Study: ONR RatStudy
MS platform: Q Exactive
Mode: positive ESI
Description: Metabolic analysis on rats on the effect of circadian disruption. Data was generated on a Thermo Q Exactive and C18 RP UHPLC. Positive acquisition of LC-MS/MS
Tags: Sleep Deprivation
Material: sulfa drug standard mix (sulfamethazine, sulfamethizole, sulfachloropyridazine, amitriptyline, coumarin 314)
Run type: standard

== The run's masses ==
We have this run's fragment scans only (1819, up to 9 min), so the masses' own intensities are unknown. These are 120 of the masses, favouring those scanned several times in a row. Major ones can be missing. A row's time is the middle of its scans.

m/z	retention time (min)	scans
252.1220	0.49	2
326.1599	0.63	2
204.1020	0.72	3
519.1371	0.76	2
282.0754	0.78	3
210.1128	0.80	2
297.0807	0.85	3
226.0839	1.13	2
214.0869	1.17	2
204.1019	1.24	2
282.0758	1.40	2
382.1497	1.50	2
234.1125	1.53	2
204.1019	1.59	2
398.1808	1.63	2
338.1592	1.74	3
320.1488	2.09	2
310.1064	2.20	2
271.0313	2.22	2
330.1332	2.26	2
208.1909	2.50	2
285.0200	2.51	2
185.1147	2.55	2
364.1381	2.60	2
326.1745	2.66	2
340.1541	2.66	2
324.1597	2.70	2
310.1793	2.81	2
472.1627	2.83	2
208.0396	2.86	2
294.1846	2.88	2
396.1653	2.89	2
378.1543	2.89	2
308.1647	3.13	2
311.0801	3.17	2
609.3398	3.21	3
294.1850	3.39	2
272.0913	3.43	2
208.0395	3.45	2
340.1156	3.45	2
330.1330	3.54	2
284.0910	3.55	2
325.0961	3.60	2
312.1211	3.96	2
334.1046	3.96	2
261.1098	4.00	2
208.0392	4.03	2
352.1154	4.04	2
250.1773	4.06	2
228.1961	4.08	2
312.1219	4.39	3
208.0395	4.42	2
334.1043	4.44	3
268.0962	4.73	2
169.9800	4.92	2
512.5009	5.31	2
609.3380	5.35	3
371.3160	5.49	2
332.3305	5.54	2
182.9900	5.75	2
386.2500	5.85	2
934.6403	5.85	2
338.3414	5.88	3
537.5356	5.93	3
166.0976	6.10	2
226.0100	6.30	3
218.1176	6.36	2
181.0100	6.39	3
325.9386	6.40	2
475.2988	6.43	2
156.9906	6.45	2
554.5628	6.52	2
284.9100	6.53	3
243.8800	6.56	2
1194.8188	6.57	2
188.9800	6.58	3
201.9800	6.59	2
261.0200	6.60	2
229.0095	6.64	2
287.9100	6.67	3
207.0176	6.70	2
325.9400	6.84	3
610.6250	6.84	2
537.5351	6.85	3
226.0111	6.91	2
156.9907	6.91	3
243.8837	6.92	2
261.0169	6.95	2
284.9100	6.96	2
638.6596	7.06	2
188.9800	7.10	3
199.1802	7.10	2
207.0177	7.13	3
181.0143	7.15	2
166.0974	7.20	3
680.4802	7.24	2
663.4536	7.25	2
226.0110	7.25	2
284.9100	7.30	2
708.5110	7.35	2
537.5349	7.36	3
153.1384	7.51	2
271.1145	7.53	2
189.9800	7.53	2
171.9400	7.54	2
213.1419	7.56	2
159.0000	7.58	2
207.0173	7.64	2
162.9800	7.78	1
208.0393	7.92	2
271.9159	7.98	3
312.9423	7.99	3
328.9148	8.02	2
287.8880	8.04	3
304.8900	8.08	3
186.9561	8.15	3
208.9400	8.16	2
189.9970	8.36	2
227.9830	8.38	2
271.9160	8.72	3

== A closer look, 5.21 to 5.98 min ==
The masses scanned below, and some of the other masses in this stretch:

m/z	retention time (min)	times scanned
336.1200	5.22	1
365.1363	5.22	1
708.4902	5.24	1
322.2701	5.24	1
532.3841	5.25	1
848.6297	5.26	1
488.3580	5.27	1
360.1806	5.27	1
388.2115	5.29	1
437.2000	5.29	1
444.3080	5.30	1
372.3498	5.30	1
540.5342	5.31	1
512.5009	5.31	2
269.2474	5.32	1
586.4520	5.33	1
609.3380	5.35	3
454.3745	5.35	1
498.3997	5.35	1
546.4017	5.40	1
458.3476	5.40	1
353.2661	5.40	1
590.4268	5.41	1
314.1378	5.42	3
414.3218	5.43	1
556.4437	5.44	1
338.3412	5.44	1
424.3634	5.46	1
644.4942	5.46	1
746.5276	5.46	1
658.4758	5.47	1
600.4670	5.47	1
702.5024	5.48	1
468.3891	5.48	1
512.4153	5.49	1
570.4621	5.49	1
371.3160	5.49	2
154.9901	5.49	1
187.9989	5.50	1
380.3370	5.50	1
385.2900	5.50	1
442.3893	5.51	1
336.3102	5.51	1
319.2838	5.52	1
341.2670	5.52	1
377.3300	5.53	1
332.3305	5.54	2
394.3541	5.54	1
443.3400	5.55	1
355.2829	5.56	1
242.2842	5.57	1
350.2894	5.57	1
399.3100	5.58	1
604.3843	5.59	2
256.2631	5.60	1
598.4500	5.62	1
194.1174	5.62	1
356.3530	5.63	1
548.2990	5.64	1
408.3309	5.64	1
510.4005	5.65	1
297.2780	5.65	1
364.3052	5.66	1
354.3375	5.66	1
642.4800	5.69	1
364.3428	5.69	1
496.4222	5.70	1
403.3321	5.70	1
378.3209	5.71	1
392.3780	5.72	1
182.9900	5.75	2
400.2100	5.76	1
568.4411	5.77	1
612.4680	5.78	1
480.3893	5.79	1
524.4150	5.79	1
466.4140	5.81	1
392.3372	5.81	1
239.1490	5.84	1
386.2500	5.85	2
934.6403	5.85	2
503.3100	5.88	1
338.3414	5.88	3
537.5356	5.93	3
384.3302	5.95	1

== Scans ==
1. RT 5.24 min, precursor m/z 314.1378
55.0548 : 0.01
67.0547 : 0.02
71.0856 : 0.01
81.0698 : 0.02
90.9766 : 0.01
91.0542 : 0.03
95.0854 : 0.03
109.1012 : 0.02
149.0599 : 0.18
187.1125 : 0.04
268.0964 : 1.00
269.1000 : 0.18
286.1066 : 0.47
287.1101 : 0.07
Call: Best structure, with high confidence: Coumarin 314, CCOC(=O)c1cc2cc3c4c(c2oc1=O)CCCN4CCC3 (C18H19NO4, [M+H]+). Estimated probability 0.95. Likely class: Coumarins and derivatives.
Peak assignments: 149.0599 C9H9O2+; 268.0964 C16H14NO3+ loss of C2H6O; 286.1066 C16H16NO4+ loss of C2H4
Ranked candidates for C18H19NO4 [M+H]+: Coumarin 314, CCOC(=O)c1cc2cc3c4c(c2oc1=O)CCCN4CCC3: 0.95; something else: 0.05

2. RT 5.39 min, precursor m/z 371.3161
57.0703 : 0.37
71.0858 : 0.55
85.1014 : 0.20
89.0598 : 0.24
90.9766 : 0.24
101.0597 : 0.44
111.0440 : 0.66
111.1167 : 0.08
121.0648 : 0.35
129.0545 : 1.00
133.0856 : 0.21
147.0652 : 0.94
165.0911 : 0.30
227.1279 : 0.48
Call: Likely Di(2-ethylhexyl) adipate, CCCCC(CC)COC(=O)CCCCC(=O)OCC(CC)CCCC (C22H42O4, [M+H]+). Estimated probability 0.84. Likely class: Fatty Acyls.
Peak assignments: 57.0703 C4H9+ (piece *CCCC); 71.0858 C5H11+; 85.1014 C6H13+; 101.0597 C5H9O2+; 111.0440 C6H7O2+; 111.1167 C8H15+; 121.0648 C8H9O+; 129.0545 C6H9O3+; 147.0652 C6H11O4+; 165.0911 C10H13O2+
Ranked candidates for C22H42O4 [M+H]+: Di(2-ethylhexyl) adipate, CCCCC(CC)COC(=O)CCCCC(=O)OCC(CC)CCCC: 0.84; something else: 0.16

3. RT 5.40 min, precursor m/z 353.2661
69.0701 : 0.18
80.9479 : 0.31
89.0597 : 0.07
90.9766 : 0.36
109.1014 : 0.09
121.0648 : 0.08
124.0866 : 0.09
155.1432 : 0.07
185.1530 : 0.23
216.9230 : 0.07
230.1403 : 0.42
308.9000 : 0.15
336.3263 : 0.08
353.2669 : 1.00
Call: Ion formula probably C21H37O4+. This scan alone may not settle the call.

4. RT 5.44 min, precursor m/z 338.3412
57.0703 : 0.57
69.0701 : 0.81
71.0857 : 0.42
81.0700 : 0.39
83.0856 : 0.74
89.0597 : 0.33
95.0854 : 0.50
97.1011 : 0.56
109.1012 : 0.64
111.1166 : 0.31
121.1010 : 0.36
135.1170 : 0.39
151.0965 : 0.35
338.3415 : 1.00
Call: C22H43NO, [M+H]+: FA 22:1 amide or an isomer (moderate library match). The chain is known only by its carbons and double bonds. Class: fatty acid amide.
Peak assignments: 57.0703 C4H9+; 69.0701 C5H9+; 71.0857 C5H11+; 81.0700 C6H9+; 83.0856 C6H11+; 95.0854 C7H11+; 97.1011 C7H13+; 109.1012 C8H13+; 111.1166 C8H15+; 121.1010 C9H13+; 135.1170 C10H15+; 338.3415 C22H44NO+ (precursor)

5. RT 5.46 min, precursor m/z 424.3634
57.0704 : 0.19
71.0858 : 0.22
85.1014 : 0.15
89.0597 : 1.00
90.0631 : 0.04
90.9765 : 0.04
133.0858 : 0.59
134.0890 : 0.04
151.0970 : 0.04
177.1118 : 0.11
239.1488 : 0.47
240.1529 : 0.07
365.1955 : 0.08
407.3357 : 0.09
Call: [M+NH4]+ of C22H46O6; a weak lead is Laureth-5, CCCCCCCCCCCCOCCOCCOCCOCCOCCO or something close to it. Estimated probability 0.68. Likely class: Organooxygen compounds.
Peak assignments: 57.0704 C4H9+; 71.0858 C5H11+; 85.1014 C6H13+; 151.0970 C6H15O4+; 239.1488 C10H23O6+; 407.3357 C22H47O6+ loss of NH3

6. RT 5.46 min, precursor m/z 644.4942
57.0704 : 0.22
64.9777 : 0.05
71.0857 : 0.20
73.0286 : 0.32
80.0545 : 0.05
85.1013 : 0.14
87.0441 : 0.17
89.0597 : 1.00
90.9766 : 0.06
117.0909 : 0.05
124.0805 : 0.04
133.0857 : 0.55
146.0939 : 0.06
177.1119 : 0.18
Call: [M+NH4]+ of C32H66O11; a weak lead is CCCCCCCCCCCCOCCOCCOCCOCCOCCOCCOCCOCCOCCOCCO or something close to it. Estimated probability 0.51. Likely class: Organooxygen compounds.
Peak assignments: 57.0704 C4H9+; 71.0857 C5H11+; 73.0286 C3H5O2+; 85.1013 C6H13+; 87.0441 C4H7O2+; 89.0597 C4H9O2+; 117.0909 C6H13O2+; 133.0857 C6H13O3+; 177.1119 C8H17O4+

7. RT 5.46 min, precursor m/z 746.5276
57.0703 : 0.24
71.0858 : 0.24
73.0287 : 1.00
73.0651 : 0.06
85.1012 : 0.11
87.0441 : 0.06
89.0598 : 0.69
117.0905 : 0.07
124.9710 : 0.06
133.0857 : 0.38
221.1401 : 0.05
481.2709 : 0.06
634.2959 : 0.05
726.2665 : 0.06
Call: Likely formula C36H72O14 ([M+NH4]+, ion C36H76NO14+). This scan alone may not settle the call. Estimated probability 0.71.
Peak assignments: 57.0703 C4H9+; 71.0858 C5H11+; 73.0287 C3H5O2+; 73.0651 C4H9O+; 85.1012 C6H13+; 87.0441 C4H7O2+; 89.0598 C4H9O2+; 117.0905 C6H13O2+; 133.0857 C6H13O3+; 221.1401 C10H21O5+
Ranked candidates for C36H72O14 [M+NH4]+: CCCCCCCCCCCC(=O)OCCOCCOCCOCCOCCOCCOCCOCCOCCOCCOCCOCCO: 0.50; something else: 0.50

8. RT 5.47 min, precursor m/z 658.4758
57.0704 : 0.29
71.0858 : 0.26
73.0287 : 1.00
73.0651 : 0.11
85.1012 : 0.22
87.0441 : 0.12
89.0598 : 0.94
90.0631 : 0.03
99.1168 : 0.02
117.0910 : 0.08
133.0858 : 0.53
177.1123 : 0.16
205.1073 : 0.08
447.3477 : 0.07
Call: Ion formula probably C32H68NO12+. Estimated probability 0.64.
Peak assignments: 57.0704 C4H9+; 71.0858 C5H11+; 73.0287 C3H5O2+; 73.0651 C4H9O+; 85.1012 C6H13+; 87.0441 C4H7O2+; 89.0598 C4H9O2+; 117.0910 C6H13O2+; 133.0858 C6H13O3+; 177.1123 C8H17O4+; 205.1073 C9H17O5+
Ranked candidates for C32H64O12 [M+NH4]+: CCCCCCCCCCOCCOCCOCCOCCOCCOCCOCCOCCOCCOCCC(=O)OC: 0.05; CCCCCCCCCCOCCOCCOCCOCCOCCOCCOCCOCCOCCOCCOC(C)=O: 0.05; something else: 0.90

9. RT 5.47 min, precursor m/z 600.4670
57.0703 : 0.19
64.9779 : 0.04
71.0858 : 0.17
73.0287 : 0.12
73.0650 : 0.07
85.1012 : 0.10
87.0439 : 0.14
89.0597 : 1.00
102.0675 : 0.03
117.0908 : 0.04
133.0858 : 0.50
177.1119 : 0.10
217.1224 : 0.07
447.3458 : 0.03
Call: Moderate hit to Polidocanol, CCCCCCCCCCCCOCCOCCOCCOCCOCCOCCOCCOCCOCCO; C30H62O10 as [M+NH4]+. The formula is firmer than the structure. Chain, branch and double-bond positions are not determined. Belongs to Organooxygen compounds.
Peak assignments: 57.0703 C4H9+; 71.0858 C5H11+; 73.0650 C4H9O+; 85.1012 C6H13+; 89.0597 C4H9O2+; 117.0908 C6H13O2+; 133.0858 C6H13O3+; 177.1119 C8H17O4+

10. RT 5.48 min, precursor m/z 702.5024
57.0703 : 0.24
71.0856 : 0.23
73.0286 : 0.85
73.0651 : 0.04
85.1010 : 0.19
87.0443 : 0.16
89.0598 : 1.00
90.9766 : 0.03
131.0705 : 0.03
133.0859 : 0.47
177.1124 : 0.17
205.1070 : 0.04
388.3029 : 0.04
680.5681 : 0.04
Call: Likely formula C34H68O13 ([M+NH4]+, ion C34H72NO13+). Estimated probability 0.80.
Peak assignments: 57.0703 C4H9+; 71.0856 C5H11+; 73.0286 C3H5O2+; 73.0651 C4H9O+; 85.1010 C6H13+; 87.0443 C4H7O2+; 89.0598 C4H9O2+; 133.0859 C6H13O3+; 177.1124 C8H17O4+; 205.1070 C9H17O5+
Ranked candidates for C34H68O13 [M+NH4]+: CCCCCCCCCCOCCOCCOCCOCCOCCOCCOCCOCCOCCOCCOCCOC(C)=O: 0.06; CCCCCCCCCCOCCOCCOCCOCCOCCOCCOCCOCCOCCOCCOCCC(=O)OC: 0.04; something else: 0.90

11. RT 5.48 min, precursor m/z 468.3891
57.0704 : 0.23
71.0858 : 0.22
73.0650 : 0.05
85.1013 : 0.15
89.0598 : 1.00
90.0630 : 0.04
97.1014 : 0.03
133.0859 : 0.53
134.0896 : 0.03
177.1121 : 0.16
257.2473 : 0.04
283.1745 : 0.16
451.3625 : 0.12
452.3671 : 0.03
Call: [M+NH4]+ of C24H50O7; a weak lead is Hexaethylene glycol monododecyl ether, CCCCCCCCCCCCOCCOCCOCCOCCOCCOCCO or something close to it. Estimated probability 0.57. Likely class: Organooxygen compounds.
Peak assignments: 57.0704 C4H9+; 71.0858 C5H11+; 73.0650 C4H9O+; 85.1013 C6H13+; 283.1745 C12H27O7+; 451.3625 C24H51O7+ loss of NH3

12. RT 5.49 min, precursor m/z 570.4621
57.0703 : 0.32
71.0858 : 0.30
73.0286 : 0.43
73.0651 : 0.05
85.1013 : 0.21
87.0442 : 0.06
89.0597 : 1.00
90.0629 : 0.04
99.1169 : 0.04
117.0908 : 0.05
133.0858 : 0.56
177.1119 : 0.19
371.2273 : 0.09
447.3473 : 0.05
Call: [M+NH4]+ of C29H60O9; a weak lead is CCCCCCCCCCCCCOCCOCCOCCOCCOCCOCCOCCOCCO or something close to it. Estimated probability 0.54. Likely class: Organooxygen compounds.
Peak assignments: 57.0703 C4H9+; 71.0858 C5H11+; 73.0286 C3H5O2+; 73.0651 C4H9O+; 85.1013 C6H13+; 87.0442 C4H7O2+; 89.0597 C4H9O2+; 99.1169 C7H15+; 117.0908 C6H13O2+; 133.0858 C6H13O3+; 177.1119 C8H17O4+; 371.2273 C16H35O9+

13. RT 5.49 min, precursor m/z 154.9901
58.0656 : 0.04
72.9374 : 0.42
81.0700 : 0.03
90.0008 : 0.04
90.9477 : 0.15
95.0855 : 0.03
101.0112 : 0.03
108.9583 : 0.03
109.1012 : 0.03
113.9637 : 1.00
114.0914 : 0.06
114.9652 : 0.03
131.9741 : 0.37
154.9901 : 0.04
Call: Reads as inorganic or metal-containing ion. Estimated probability 0.80.

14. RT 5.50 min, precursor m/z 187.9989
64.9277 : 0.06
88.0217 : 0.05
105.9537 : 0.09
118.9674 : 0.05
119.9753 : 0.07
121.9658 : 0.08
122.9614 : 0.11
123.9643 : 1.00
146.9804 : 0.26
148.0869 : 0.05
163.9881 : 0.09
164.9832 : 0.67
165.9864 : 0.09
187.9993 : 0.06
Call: Reads as inorganic or metal-containing ion. Estimated probability 0.80.

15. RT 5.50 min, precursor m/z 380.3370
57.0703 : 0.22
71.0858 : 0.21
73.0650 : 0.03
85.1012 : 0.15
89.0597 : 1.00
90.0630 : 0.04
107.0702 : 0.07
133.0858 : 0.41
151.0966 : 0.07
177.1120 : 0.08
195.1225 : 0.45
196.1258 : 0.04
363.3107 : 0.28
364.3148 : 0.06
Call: [M+NH4]+ of C20H42O5; probably 3,6,9,12-Tetraoxatetracosan-1-ol, CCCCCCCCCCCCOCCOCCOCCOCCO or a near isomer. Estimated probability 0.76. Likely class: Organooxygen compounds.
Peak assignments: 57.0703 C4H9+; 71.0858 C5H11+; 85.1012 C6H13+; 107.0702 C4H11O3+; 151.0966 C6H15O4+; 195.1225 C8H19O5+; 363.3107 C20H43O5+ loss of NH3

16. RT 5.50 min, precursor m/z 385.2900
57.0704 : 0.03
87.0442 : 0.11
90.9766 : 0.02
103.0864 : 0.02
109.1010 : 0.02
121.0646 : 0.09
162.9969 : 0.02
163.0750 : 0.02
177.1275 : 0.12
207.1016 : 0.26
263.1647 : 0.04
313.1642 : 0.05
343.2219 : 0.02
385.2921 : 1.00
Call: Elutes with scan 15, and together they fit one molecule, C20H42O5, as [M+NH4]+ there and [M+Na]+ here. So this ion is probably C20H42NaO5+.

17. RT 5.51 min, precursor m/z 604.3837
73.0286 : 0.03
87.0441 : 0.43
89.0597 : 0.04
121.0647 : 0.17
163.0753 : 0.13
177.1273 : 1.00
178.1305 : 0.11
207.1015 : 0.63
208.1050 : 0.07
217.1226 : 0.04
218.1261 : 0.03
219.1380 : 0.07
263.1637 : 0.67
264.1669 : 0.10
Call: Likely Cc1cc(CCC(=O)OCCOCCOCCOC(=O)CCc2cc(C)c(O)c(C(C)(C)C)c2)cc(C(C)(C)C)c1O (C34H50O8, [M+NH4]+). Estimated probability 0.85. Likely class: Benzene and substituted derivatives.
Peak assignments: 87.0441 C4H7O2+; 121.0647 C8H9O+; 163.0753 C10H11O2+; 177.1273 C12H17O+ (piece *Cc1cc(C)c(O)c(C(C)(C)C)c1); 207.1015 C12H15O3+; 219.1380 C14H19O2+ (piece *C(=O)CCc1cc(C)c(O)c(C(C)(C)C)c1); 263.1637 C16H23O3+ (piece *CCOC(=O)CCc1cc(C)c(O)c(C(C)(C)C)c1)
Ranked candidates for C34H50O8 [M+NH4]+: Cc1cc(CCC(=O)OCCOCCOCCOC(=O)CCc2cc(C)c(O)c(C(C)(C)C)c2)cc(C(C)(C)C)c1O: 0.85; something else: 0.15

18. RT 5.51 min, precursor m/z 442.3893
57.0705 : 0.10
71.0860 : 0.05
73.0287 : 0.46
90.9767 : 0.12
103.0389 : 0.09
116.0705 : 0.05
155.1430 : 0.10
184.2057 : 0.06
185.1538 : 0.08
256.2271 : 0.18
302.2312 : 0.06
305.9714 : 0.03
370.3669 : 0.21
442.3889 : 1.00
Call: Formula candidates: C26H52NO4+, score 0.69. Under C26H52NO4+: fragments: 370.3669 C23H48NO2+, 302.2312 C16H32NO4+, 256.2271 C15H30NO2+, 185.1538 C11H21O2+, 184.2057 C12H26N+, 155.1430 C10H19O+, 116.0705 C5H10NO2+, 103.0389 C4H7O3+, 73.0287 C3H5O2+, 71.0860 C5H11+, 57.0705 C4H9+.

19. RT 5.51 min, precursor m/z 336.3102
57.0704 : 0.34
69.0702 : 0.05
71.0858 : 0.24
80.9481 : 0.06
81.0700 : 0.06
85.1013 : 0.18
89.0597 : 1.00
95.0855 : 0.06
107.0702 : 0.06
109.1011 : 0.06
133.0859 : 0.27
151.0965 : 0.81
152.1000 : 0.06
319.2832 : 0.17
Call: [M+NH4]+ of C18H38O4; probably Triethylene Glycol Monododecyl Ether, CCCCCCCCCCCCOCCOCCOCCO or a near isomer. Estimated probability 0.79. Likely class: Organooxygen compounds.
Peak assignments: 57.0704 C4H9+; 69.0702 C5H9+; 71.0858 C5H11+; 81.0700 C6H9+; 85.1013 C6H13+; 95.0855 C7H11+; 107.0702 C4H11O3+; 109.1011 C8H13+; 151.0965 C6H15O4+; 319.2832 C18H39O4+ loss of NH3

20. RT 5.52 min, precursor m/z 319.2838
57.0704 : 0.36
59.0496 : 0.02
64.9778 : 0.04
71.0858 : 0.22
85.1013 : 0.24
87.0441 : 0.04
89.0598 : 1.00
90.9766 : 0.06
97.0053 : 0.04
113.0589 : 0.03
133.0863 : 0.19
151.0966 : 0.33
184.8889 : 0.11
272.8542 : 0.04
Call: Comes out with scan 19, and together they fit one molecule, C18H38O4, as [M+NH4]+ there and [M+H]+ here. [M+H]+ of Triethylene Glycol Monododecyl Ether (C18H38O4); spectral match. CCCCCCCCCCCCOCCOCCOCCO Chain, branch and double-bond positions are not determined.
Peak assignments: 57.0704 C4H9+; 71.0858 C5H11+; 85.1013 C6H13+; 151.0966 C6H15O4+

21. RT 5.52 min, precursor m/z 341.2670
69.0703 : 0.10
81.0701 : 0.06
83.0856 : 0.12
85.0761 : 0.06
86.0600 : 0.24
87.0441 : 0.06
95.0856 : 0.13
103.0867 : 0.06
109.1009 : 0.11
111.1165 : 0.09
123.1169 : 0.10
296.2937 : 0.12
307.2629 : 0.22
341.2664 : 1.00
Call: Comes out with scan 19, and the two masses fit one molecule, C18H38O4, as [M+NH4]+ there and [M+Na]+ here. The ion is then C18H38NaO4+.
Peak assignments: 69.0703 C5H9+; 81.0701 C6H9+; 83.0856 C6H11+; 87.0441 C4H7O2+; 95.0856 C7H11+; 109.1009 C8H13+; 111.1165 C8H15+; 123.1169 C9H15+; 341.2664 C18H38NaO4+ (precursor)

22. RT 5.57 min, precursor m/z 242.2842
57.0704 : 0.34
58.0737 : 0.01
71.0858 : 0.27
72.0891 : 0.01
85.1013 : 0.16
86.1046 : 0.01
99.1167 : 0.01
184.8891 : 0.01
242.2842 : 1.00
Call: Ion formula C16H36N+; adduct and structure open. Estimated probability 1.00. Likely class: Organonitrogen compounds.
Peak assignments: 57.0704 C4H9+; 71.0858 C5H11+; 85.1013 C6H13+; 242.2842 C16H36N+ (precursor)

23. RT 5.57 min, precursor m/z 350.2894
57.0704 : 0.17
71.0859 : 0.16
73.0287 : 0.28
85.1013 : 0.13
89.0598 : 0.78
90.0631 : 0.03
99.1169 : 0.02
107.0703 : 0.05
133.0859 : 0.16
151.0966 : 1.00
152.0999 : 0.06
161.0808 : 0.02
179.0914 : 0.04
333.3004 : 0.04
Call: Likely formula C18H36O5 ([M+NH4]+, ion C18H40NO5+). Estimated probability 0.85. Likely class: Carboxylic acids and derivatives.
Peak assignments: 57.0704 C4H9+; 71.0859 C5H11+; 73.0287 C3H5O2+; 85.1013 C6H13+; 107.0703 C4H11O3+; 151.0966 C6H15O4+; 179.0914 C7H15O5+
Ranked candidates for C18H36O5 [M+NH4]+: CCCCCCCCCCCOCCOCCOCCOC=O (in silico): 0.19; something else: 0.81

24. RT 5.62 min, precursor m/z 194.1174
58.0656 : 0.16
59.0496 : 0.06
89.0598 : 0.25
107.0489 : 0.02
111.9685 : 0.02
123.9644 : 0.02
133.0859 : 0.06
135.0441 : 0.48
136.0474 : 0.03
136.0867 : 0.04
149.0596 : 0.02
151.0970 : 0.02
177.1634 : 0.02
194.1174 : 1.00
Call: Ion formula C11H16NO2+; adduct and structure open. Estimated probability 1.00.
Peak assignments: 58.0656 C3H8N+; 59.0496 C3H7O+; 107.0489 C7H7O+ loss of C4H9NO; 135.0441 C8H7O2+ loss of C3H9N; 149.0596 C9H9O2+ loss of C2H7N; 194.1174 C11H16NO2+ (precursor)
Ranked candidates for C11H16NO2 [M]+: (4-carboxyphenyl)methyl-trimethylazanium, C[N+](C)(C)Cc1ccc(C(=O)O)cc1: 0.41; something else: 0.59

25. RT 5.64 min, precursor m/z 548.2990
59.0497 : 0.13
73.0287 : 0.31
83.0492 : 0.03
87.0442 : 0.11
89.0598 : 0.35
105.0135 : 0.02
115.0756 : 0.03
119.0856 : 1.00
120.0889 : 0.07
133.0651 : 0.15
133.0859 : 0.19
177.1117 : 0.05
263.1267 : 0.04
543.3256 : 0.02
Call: Ion formula probably C33H42NO6+. Estimated probability 0.64.
Peak assignments: 59.0497 C3H7O+; 73.0287 C3H5O2+; 87.0442 C4H7O2+; 119.0856 C9H11+; 133.0651 C9H9O+

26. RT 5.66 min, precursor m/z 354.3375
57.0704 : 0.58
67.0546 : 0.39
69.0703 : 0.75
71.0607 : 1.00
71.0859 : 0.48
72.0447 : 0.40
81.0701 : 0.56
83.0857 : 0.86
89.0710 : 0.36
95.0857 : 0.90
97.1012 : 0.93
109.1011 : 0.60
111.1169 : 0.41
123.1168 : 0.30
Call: Ion formula C22H44NO2+; adduct and structure open. This scan alone may not settle the call. Estimated probability 0.97.
Peak assignments: 57.0704 C4H9+; 67.0546 C5H7+; 69.0703 C5H9+; 71.0859 C5H11+; 72.0447 C3H6NO+; 81.0701 C6H9+; 83.0857 C6H11+; 95.0857 C7H11+; 97.1012 C7H13+; 109.1011 C8H13+; 111.1169 C8H15+; 123.1168 C9H15+

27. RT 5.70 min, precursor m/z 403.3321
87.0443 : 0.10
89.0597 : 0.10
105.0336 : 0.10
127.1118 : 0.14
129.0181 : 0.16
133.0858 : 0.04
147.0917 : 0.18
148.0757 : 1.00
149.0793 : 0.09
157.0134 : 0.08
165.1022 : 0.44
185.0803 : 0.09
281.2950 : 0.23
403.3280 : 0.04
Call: Likely formula C25H42N2O2 ([M+H]+, ion C25H43N2O2+). Estimated probability 0.78. Likely class: Benzene and substituted derivatives.
Peak assignments: 87.0443 C4H7O2+; 105.0336 C7H5O+; 127.1118 C8H15O+; 147.0917 C9H11N2+; 148.0757 C9H10NO+; 165.1022 C9H13N2O+; 281.2950 C18H37N2+; 403.3280 C25H43N2O2+ (precursor)

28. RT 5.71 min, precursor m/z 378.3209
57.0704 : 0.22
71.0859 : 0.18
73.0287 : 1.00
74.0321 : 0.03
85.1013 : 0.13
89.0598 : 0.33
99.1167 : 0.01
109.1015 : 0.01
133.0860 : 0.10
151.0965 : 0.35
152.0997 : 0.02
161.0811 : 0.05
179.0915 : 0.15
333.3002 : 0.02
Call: Likely formula C20H40O5 ([M+NH4]+, ion C20H44NO5+). Estimated probability 0.97.
Peak assignments: 57.0704 C4H9+; 71.0859 C5H11+; 73.0287 C3H5O2+; 85.1013 C6H13+; 151.0965 C6H15O4+; 161.0811 C7H13O4+; 179.0915 C7H15O5+
Ranked candidates for C20H40O5 [M+NH4]+: CCCCCCCCCCCCCOCCOCCOCCOC=O (in silico): 0.17; something else: 0.83

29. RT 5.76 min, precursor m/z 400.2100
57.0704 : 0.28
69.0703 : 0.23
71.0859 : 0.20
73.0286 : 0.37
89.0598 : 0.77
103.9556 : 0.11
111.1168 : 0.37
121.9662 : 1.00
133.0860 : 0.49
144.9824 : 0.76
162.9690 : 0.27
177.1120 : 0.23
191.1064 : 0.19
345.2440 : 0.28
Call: By mass alone: 111.1168 C8H15+, 89.0598 C4H9O2+, 73.0286 C3H5O2+, 71.0859 C5H11+, 69.0703 C5H9+, 57.0704 C4H9+. Commonly read as 89.0598 (polyethylene glycol unit), though other structures fit.

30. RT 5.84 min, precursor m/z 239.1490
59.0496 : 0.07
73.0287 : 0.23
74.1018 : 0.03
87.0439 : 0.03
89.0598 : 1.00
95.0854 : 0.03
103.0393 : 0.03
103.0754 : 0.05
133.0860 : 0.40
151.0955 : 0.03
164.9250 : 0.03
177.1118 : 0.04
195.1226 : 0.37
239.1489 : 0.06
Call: Likely pentaethylene glycol, OCCOCCOCCOCCOCCO (C10H22O6, [M+H]+). Estimated probability 0.87. Likely class: Organooxygen compounds.
Peak assignments: 59.0496 C3H7O+; 73.0287 C3H5O2+; 89.0598 C4H9O2+ (piece *CCOCCO); 103.0754 C5H11O2+; 133.0860 C6H13O3+ (piece *CCOCCOCCO); 177.1118 C8H17O4+ (piece *CCOCCOCCOCCO); 195.1226 C8H19O5+ loss of C2H4O; 239.1489 C10H23O6+ (precursor)
Ranked candidates for C10H22O6 [M+H]+: pentaethylene glycol, OCCOCCOCCOCCOCCO: 0.87; something else: 0.13

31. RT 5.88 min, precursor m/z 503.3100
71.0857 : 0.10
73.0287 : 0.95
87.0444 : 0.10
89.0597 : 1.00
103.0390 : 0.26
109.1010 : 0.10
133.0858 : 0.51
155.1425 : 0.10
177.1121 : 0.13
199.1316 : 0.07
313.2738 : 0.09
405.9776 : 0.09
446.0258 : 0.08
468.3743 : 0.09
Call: Ion formula probably C22H47O12+. Another ion of the same compound would help confirm this. Estimated probability 0.50.
Peak assignments: 71.0857 C5H11+; 73.0287 C3H5O2+; 87.0444 C4H7O2+; 89.0597 C4H9O2+; 103.0390 C4H7O3+; 109.1010 C8H13+; 133.0858 C6H13O3+; 155.1425 C10H19O+; 177.1121 C8H17O4+; 199.1316 C11H19O3+; 313.2738 C19H37O3+

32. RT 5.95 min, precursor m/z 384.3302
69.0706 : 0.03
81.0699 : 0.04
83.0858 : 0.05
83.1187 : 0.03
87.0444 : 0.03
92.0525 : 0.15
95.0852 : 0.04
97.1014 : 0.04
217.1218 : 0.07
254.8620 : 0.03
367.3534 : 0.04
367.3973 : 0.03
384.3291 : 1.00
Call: By mass alone: 97.1014 C7H13+, 95.0852 C7H11+, 87.0444 C4H7O2+, 83.0858 C6H11+, 81.0699 C6H9+, 69.0706 C5H9+.

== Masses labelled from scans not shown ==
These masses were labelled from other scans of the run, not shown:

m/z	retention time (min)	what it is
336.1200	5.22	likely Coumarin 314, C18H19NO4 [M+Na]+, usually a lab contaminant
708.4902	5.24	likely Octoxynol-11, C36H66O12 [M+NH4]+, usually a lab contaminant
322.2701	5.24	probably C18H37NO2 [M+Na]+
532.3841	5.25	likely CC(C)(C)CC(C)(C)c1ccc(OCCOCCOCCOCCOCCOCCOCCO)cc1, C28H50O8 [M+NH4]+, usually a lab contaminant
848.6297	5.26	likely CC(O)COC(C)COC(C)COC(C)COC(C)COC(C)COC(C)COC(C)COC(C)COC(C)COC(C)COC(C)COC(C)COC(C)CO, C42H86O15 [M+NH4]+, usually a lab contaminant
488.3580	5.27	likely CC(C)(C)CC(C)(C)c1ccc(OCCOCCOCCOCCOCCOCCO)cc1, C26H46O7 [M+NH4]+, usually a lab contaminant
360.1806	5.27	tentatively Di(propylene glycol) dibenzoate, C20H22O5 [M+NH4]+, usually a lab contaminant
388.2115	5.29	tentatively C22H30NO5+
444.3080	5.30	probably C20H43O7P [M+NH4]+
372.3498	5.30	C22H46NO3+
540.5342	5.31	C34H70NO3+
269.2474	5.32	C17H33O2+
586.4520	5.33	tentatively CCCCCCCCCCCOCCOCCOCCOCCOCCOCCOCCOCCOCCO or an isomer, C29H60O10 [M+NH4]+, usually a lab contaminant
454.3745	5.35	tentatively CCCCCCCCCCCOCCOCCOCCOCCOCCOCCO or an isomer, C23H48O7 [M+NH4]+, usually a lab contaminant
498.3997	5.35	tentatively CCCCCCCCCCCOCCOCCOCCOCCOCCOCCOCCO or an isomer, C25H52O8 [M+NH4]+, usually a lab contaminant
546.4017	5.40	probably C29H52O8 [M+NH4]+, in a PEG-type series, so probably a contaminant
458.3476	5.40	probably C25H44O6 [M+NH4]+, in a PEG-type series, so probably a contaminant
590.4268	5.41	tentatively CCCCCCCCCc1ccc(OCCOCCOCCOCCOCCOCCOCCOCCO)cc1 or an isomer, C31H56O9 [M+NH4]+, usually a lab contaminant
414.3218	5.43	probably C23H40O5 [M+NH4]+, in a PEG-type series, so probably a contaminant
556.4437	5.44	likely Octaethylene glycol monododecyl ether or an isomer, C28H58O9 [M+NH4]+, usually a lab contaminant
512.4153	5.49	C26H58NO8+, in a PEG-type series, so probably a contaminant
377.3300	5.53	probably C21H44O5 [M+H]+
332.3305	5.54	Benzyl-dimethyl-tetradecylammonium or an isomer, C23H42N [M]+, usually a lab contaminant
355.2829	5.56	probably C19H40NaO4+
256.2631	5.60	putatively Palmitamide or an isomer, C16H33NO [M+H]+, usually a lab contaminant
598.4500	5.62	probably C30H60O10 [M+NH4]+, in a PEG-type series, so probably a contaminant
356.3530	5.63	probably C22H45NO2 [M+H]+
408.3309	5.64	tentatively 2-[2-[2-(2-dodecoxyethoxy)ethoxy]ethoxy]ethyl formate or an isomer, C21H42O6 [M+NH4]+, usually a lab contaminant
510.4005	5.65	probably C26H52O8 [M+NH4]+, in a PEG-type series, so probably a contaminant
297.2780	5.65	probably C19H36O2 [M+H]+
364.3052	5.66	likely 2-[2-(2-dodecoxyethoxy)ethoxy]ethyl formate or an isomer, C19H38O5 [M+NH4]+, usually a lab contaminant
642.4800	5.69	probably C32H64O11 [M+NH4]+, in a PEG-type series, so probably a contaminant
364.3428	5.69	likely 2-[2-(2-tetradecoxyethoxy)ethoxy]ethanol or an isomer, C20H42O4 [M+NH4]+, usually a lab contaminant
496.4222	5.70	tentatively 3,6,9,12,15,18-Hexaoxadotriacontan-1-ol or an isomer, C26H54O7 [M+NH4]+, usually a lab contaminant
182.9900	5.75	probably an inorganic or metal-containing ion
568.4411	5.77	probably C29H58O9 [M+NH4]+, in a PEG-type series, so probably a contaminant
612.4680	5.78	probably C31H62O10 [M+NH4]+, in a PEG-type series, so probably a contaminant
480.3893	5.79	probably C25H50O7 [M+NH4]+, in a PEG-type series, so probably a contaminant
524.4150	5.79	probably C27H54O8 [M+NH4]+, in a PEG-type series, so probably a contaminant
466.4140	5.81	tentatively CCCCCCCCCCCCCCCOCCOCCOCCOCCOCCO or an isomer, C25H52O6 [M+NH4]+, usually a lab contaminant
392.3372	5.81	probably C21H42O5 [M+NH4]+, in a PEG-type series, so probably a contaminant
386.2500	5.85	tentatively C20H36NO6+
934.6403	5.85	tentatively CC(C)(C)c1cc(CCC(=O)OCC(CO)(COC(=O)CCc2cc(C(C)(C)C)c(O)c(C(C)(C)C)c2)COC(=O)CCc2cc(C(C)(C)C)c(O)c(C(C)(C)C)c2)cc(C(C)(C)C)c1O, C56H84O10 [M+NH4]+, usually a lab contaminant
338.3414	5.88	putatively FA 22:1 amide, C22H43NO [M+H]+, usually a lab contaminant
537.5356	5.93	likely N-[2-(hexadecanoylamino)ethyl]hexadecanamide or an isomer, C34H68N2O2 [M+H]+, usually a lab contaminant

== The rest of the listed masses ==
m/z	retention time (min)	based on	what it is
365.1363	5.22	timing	probably [M+Na]+ of the molecule that gives 360.1806 (tentatively Di(propylene glycol) dibenzoate), usually a lab contaminant
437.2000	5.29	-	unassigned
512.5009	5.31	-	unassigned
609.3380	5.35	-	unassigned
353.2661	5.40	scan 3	tentatively C21H37O4+
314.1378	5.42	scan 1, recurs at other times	Coumarin 314, C18H19NO4 [M+H]+, usually a lab contaminant (perhaps background, or a peak's tail)
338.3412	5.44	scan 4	tentatively FA 22:1 amide or an isomer, C22H43NO [M+H]+, usually a lab contaminant
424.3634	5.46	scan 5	tentatively Laureth-5 or an isomer, C22H46O6 [M+NH4]+, usually a lab contaminant
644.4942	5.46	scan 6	tentatively CCCCCCCCCCCCOCCOCCOCCOCCOCCOCCOCCOCCOCCOCCO or an isomer, C32H66O11 [M+NH4]+, usually a lab contaminant
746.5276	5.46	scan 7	probably C36H72O14 [M+NH4]+
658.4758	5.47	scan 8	tentatively C32H68NO12+
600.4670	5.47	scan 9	tentatively Polidocanol or an isomer, C30H62O10 [M+NH4]+, usually a lab contaminant
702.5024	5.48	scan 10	probably C34H68O13 [M+NH4]+
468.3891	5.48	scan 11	tentatively Hexaethylene glycol monododecyl ether or an isomer, C24H50O7 [M+NH4]+, usually a lab contaminant
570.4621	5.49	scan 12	tentatively CCCCCCCCCCCCCOCCOCCOCCOCCOCCOCCOCCOCCO or an isomer, C29H60O9 [M+NH4]+, usually a lab contaminant
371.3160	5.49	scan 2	likely Di(2-ethylhexyl) adipate, C22H42O4 [M+H]+, usually a lab contaminant
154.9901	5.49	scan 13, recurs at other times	probably an inorganic or metal-containing ion (perhaps background, or a peak's tail)
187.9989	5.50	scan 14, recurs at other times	probably an inorganic or metal-containing ion (perhaps background, or a peak's tail)
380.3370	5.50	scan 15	likely 3,6,9,12-Tetraoxatetracosan-1-ol or an isomer, C20H42O5 [M+NH4]+, usually a lab contaminant
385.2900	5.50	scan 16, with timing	probably [M+Na]+ of the molecule that gives 380.3370 (likely 3,6,9,12-Tetraoxatetracosan-1-ol or an isomer), usually a lab contaminant
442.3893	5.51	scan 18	unassigned
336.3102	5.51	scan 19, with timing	probably [M+NH4]+ of the molecule that gives 319.2838 (putatively Triethylene Glycol Monododecyl Ether or an isomer), usually a lab contaminant
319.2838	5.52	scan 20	putatively Triethylene Glycol Monododecyl Ether or an isomer, C18H38O4 [M+H]+, usually a lab contaminant
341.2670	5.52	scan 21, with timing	probably [M+Na]+ of the molecule that gives 319.2838 (putatively Triethylene Glycol Monododecyl Ether or an isomer), usually a lab contaminant
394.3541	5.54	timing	probably [M+NH4]+ of the molecule that gives 377.3300 (C21H44O5)
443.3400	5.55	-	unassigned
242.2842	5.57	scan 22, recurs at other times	C16H36N+ (perhaps background, or a peak's tail)
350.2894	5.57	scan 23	probably C18H36O5 [M+NH4]+
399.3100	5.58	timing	probably [M+Na]+ of the molecule that gives 377.3300 (C21H44O5)
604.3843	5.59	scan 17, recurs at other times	likely Cc1cc(CCC(=O)OCCOCCOCCOC(=O)CCc2cc(C)c(O)c(C(C)(C)C)c2)cc(C(C)(C)C)c1O, C34H50O8 [M+NH4]+, usually a lab contaminant (perhaps background, or a peak's tail)
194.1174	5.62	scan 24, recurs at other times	C11H16NO2+ (perhaps background, or a peak's tail)
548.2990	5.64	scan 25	tentatively C33H42NO6+
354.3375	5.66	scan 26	probably C22H44NO2+
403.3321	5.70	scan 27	probably C25H42N2O2 [M+H]+
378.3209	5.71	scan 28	probably C20H40O5 [M+NH4]+, in a PEG-type series, so probably a contaminant
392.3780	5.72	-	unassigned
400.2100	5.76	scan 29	unassigned
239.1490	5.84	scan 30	likely pentaethylene glycol, C10H22O6 [M+H]+, usually a lab contaminant
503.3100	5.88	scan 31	tentatively C22H47O12+
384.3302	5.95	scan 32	unassigned

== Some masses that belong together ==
- At 5.27 min, 2 masses probably come from one molecule, tentatively Di(propylene glycol) dibenzoate (C20H22O5), usually a lab contaminant: 360.1806 [M+NH4]+ and 365.1363 [M+Na]+.
- At 5.50 min, 2 masses probably come from one molecule, likely 3,6,9,12-Tetraoxatetracosan-1-ol or an isomer (C20H42O5), usually a lab contaminant: 380.3370 [M+NH4]+ and 385.2900 [M+Na]+.
- At 5.52 min, 3 masses probably come from one molecule, putatively Triethylene Glycol Monododecyl Ether or an isomer (C18H38O4), usually a lab contaminant: 319.2838 [M+H]+, 341.2670 [M+Na]+ and 336.3102 [M+NH4]+.
- At 5.53 min, 3 masses probably come from one molecule, C21H44O5: 377.3300 [M+H]+, 399.3100 [M+Na]+ and 394.3541 [M+NH4]+.